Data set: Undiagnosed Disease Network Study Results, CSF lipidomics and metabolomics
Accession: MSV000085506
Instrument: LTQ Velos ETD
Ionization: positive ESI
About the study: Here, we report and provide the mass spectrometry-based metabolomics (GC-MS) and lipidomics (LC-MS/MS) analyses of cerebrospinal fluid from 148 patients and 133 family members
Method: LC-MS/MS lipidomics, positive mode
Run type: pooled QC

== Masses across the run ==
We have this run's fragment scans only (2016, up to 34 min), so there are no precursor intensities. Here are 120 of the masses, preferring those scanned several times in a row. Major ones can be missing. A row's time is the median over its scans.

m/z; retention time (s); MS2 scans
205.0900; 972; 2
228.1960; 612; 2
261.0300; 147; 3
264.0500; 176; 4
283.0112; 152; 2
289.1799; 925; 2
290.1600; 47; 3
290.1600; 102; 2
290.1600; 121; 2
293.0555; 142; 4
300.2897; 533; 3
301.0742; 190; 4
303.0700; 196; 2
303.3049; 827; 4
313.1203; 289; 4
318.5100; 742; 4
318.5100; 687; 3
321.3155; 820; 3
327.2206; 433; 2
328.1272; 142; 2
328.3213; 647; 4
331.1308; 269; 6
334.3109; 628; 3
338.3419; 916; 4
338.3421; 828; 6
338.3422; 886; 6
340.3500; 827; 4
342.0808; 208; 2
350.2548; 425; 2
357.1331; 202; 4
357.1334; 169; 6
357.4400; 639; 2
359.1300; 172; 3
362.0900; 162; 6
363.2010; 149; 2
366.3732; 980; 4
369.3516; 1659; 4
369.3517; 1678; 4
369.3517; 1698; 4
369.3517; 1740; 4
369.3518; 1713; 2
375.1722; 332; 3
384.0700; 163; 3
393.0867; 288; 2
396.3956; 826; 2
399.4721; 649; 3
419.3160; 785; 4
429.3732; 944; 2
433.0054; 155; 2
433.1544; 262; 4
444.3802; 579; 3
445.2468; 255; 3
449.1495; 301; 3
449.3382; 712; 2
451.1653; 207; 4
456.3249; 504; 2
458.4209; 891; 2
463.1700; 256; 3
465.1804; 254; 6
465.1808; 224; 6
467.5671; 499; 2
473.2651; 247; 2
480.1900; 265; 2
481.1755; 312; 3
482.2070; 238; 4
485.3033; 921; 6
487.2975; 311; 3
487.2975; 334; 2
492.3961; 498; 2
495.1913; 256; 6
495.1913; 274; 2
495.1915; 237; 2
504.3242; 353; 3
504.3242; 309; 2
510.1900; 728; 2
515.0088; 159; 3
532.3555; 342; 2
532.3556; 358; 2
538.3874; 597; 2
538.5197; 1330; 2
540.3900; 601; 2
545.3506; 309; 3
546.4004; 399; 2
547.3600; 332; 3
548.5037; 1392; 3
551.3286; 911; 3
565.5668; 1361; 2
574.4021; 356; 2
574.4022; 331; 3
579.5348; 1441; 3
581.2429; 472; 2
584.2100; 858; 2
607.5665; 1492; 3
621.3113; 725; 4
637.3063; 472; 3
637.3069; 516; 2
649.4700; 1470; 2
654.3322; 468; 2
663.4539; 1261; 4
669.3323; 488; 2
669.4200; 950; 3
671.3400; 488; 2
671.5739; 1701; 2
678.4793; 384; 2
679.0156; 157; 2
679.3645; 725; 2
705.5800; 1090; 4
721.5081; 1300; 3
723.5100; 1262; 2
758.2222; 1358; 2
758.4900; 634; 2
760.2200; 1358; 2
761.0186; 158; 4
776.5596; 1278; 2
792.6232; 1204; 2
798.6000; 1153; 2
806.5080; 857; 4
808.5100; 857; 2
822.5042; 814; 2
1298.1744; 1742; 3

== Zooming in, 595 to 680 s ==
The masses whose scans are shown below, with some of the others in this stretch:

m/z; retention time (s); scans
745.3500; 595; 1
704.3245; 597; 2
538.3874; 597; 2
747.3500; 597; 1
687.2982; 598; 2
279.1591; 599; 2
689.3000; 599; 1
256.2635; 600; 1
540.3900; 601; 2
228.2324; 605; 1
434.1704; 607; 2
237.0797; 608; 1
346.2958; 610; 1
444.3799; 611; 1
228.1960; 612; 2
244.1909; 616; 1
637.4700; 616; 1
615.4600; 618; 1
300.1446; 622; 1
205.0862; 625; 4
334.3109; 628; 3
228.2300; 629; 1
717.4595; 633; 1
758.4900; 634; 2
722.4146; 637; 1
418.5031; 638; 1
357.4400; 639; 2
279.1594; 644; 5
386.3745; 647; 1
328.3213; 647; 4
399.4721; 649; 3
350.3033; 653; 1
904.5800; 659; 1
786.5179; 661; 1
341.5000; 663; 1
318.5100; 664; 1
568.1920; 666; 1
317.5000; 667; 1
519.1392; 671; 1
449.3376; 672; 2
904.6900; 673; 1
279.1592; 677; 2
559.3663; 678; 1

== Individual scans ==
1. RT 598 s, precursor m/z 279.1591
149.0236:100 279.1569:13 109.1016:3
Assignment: C16H23O4+; most likely C16H22O4 as [M+H]+. No structure assigned. (p = 0.95). Likely class: Benzene and substituted derivatives.
Peak assignments:
279.1569 precursor
149.0236 C8H5O3+

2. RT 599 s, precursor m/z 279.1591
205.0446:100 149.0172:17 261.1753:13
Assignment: Ion formula C16H23O4+; adduct and structure open. This scan alone may not settle the call. Some main peaks are unassigned, so the spectrum may be mixed.

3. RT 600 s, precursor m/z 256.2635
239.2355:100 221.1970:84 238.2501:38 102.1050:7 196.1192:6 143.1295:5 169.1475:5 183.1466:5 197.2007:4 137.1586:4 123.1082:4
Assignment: Tentative composition C16H34NO+.

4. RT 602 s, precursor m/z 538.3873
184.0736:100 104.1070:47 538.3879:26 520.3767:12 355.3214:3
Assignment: [M+H]+ of LPC 19:0, C27H56NO7P (rule-based lipid annotation). Branching and the place of the chain on the backbone are not determined.
Peak assignments:
538.3879 precursor
520.3767 C27H55NO6P+ (H2O lost)
184.0736 C5H15NO4P+
104.1070 C5H14NO+

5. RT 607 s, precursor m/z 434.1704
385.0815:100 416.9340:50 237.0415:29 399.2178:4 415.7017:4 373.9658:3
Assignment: Tentative composition C22H26F2N3O2S+. This scan alone may not settle the call. Some main peaks are unassigned, so the spectrum may be mixed.

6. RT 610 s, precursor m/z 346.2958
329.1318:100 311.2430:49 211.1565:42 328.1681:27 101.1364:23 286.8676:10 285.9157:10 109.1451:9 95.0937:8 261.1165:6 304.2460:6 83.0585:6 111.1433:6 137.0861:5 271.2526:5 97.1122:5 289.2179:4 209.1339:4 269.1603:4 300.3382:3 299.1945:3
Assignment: Tentative composition C19H40NO4+. This scan alone may not settle the call. Some main peaks are unassigned, so the spectrum may be mixed.

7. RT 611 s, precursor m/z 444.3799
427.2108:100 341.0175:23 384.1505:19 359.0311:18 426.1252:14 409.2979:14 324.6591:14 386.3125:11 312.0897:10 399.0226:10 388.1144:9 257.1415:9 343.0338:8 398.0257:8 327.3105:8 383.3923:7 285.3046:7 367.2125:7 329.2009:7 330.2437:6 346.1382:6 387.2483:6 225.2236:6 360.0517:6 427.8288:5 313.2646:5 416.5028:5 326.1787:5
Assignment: Reads as siloxane background ion. This scan alone may not settle the call. (p = 0.93)

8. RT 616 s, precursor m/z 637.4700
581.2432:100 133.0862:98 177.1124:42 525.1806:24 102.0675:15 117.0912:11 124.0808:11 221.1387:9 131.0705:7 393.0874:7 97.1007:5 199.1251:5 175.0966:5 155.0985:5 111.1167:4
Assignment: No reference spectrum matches. No confident formula. Low-mass fragments fit 133.0862 C6H13O3+, 131.0705 C6H11O3+, 117.0912 C6H13O2+, 97.1007 C7H13+. Possible markers: 133.0862 (polyethylene glycol unit).

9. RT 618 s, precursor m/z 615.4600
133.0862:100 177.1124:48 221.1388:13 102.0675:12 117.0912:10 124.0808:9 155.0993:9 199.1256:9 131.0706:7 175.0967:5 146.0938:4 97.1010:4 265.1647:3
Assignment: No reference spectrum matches. No confident formula. Low-mass fragments fit 133.0862 C6H13O3+, 131.0706 C6H11O3+, 117.0912 C6H13O2+. Possible markers: 133.0862 (polyethylene glycol unit).

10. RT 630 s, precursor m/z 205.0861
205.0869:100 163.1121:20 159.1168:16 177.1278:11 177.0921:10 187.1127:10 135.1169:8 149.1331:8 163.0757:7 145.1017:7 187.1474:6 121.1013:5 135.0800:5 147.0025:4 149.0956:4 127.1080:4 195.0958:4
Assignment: Tentative composition C12H13O3+. This scan alone may not settle the call.

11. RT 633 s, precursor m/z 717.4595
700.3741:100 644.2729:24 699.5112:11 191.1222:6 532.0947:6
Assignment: Tentative composition C42H61N4O6+. This scan alone may not settle the call. Some main peaks are unassigned, so the spectrum may be mixed.

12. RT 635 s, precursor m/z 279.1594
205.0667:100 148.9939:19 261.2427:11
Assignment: Ion formula C16H23O4+; adduct and structure open. This scan alone may not settle the call. Some main peaks are unassigned, so the spectrum may be mixed.

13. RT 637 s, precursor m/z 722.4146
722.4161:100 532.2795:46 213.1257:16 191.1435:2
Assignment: Tentatively Antioxidant TH-1790, Cc1cc(C(C)(C)C)c(O)c(C)c1Cn1c(=O)n(Cc2c(C)cc(C(C)(C)C)c(O)c2C)c(=O)n(Cc2c(C)cc(C(C)(C)C)c(O)c2C)c1=O (C42H57N3O6, [M+Na]+). (p = 0.57). Likely class: Benzene and substituted derivatives.
Peak assignments:
722.4161 precursor
213.1257 C13H18NaO+
191.1435 C13H19O+
Ranked candidates for C42H57N3O6 [M+Na]+:
0.57 Antioxidant TH-1790, Cc1cc(C(C)(C)C)c(O)c(C)c1Cn1c(=O)n(Cc2c(C)cc(C(C)(C)C)c(O)c2C)c(=O)n(Cc2c(C)cc(C(C)(C)C)c(O)c2C)c1=O
0.04 CCc1cc(Cn2c(=O)n(Cc3cc(CC)c(O)c(C(C)(C)C)c3)c(=O)n(Cc3cc(CC)c(O)c(C(C)(C)C)c3)c2=O)cc(C(C)(C)C)c1O
0.04 CC(C)c1cc(Cn2c(=O)n(Cc3cc(C(C)C)c(O)c(C(C)C)c3)c(=O)n(Cc3cc(C(C)C)c(O)c(C(C)C)c3)c2=O)cc(C(C)C)c1O
0.35 something else

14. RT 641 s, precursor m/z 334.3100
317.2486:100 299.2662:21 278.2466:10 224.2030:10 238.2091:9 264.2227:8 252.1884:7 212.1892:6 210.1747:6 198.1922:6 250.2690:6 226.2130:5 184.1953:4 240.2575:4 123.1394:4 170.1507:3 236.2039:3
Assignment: Tentative composition C22H40NO+. This scan alone may not settle the call. Some main peaks are unassigned, so the spectrum may be mixed.

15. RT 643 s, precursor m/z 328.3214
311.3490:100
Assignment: Ion formula C20H42NO2+; adduct and structure open. This scan alone may not settle the call. Some main peaks are unassigned, so the spectrum may be mixed.

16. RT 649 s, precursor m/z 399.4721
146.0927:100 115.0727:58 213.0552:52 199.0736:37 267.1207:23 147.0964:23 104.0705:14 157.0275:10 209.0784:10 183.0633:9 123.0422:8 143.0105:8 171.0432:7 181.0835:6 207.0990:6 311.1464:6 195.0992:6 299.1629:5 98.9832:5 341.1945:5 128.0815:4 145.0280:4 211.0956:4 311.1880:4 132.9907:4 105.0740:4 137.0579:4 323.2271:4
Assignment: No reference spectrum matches. No confident formula. Low-mass fragments fit 146.0927 C5H12N3O2+, 104.0705 C4H10NO2+.

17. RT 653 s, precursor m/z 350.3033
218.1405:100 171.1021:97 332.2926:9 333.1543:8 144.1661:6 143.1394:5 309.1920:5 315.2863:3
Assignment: Tentative composition C20H41NNaO2+. This ion alone may not settle the call.

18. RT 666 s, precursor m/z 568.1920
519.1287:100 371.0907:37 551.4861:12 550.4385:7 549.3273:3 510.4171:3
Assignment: Reads as siloxane background ion. This scan alone may not settle the call. (p = 0.93)

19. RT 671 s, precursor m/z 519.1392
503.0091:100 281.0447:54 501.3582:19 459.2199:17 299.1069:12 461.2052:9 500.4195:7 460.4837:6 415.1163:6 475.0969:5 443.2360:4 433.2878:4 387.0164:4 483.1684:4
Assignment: Reads as siloxane background ion. This scan alone may not settle the call. (p = 0.93)

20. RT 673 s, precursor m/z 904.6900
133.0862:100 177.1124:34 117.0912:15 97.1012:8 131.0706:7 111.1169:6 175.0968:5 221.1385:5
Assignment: Tentatively CCCCCCCCCCCCCCCCCCOCCOCCOCCOCCOCCOCCOCCOCCOCCOCCOCCOCCOCCOCCO or a related isomer (C46H94O15, [M+NH4]+). (p = 0.60).
Peak assignments:
221.1385 C10H21O5+
177.1124 C8H17O4+
175.0968 C8H15O4+
133.0862 C6H13O3+
131.0706 C6H11O3+
117.0912 C6H13O2+
111.1169 C8H15+
97.1012 C7H13+

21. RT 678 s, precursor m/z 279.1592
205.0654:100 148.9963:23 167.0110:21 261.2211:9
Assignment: Ion formula C16H23O4+; adduct and structure open. This scan alone may not settle the call. Some main peaks are unassigned, so the spectrum may be mixed.

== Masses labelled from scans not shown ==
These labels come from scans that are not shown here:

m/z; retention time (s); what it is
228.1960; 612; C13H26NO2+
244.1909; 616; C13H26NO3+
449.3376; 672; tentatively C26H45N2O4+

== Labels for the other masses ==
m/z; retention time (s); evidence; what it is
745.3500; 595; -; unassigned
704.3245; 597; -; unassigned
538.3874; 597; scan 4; LPC 19:0, C27H56NO7P [M+H]+
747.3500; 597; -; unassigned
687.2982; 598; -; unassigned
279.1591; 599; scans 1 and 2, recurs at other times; probably C16H22O4 [M+H]+ (perhaps background, or a peak's tail)
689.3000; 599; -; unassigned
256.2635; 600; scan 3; tentatively C16H34NO+
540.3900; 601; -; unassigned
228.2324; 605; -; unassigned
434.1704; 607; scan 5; tentatively C22H26F2N3O2S+ (the spectrum may be mixed)
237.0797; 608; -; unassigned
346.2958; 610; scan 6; tentatively C19H40NO4+ (the spectrum may be mixed)
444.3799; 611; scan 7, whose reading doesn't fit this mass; unassigned
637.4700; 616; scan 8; unassigned
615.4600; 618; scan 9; unassigned
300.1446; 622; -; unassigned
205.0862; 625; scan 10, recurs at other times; tentatively C12H13O3+ (perhaps background, or a peak's tail)
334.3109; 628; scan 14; tentatively C22H40NO+ (the spectrum may be mixed)
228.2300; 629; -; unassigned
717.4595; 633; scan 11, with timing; probably [M+NH4]+ of the molecule that gives 722.4146 (tentatively Antioxidant TH-1790), usually a lab contaminant
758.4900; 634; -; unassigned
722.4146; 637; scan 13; tentatively Antioxidant TH-1790, C42H57N3O6 [M+Na]+, usually a lab contaminant
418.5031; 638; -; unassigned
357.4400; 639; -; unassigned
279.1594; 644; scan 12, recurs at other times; probably C16H23O4+ (the spectrum may be mixed) (perhaps background, or a peak's tail)
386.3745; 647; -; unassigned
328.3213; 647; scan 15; probably C20H42NO2+ (the spectrum may be mixed)
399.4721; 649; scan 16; unassigned
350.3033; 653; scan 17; tentatively C20H41NNaO2+
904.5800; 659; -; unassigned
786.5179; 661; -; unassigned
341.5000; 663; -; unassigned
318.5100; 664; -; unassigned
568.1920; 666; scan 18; probably a siloxane background ion
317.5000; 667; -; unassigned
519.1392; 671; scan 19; probably a siloxane background ion
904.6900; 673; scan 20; tentatively CCCCCCCCCCCCCCCCCCOCCOCCOCCOCCOCCOCCOCCOCCOCCOCCOCCOCCOCCOCCO or an isomer, C46H94O15 [M+NH4]+, usually a lab contaminant
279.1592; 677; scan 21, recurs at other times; probably C16H23O4+ (the spectrum may be mixed) (perhaps background, or a peak's tail)
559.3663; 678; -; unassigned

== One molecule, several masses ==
- At 637 s, 2 masses probably come from one molecule, tentatively Antioxidant TH-1790 (C42H57N3O6), usually a lab contaminant: 722.4146 [M+Na]+ and 717.4595 [M+NH4]+.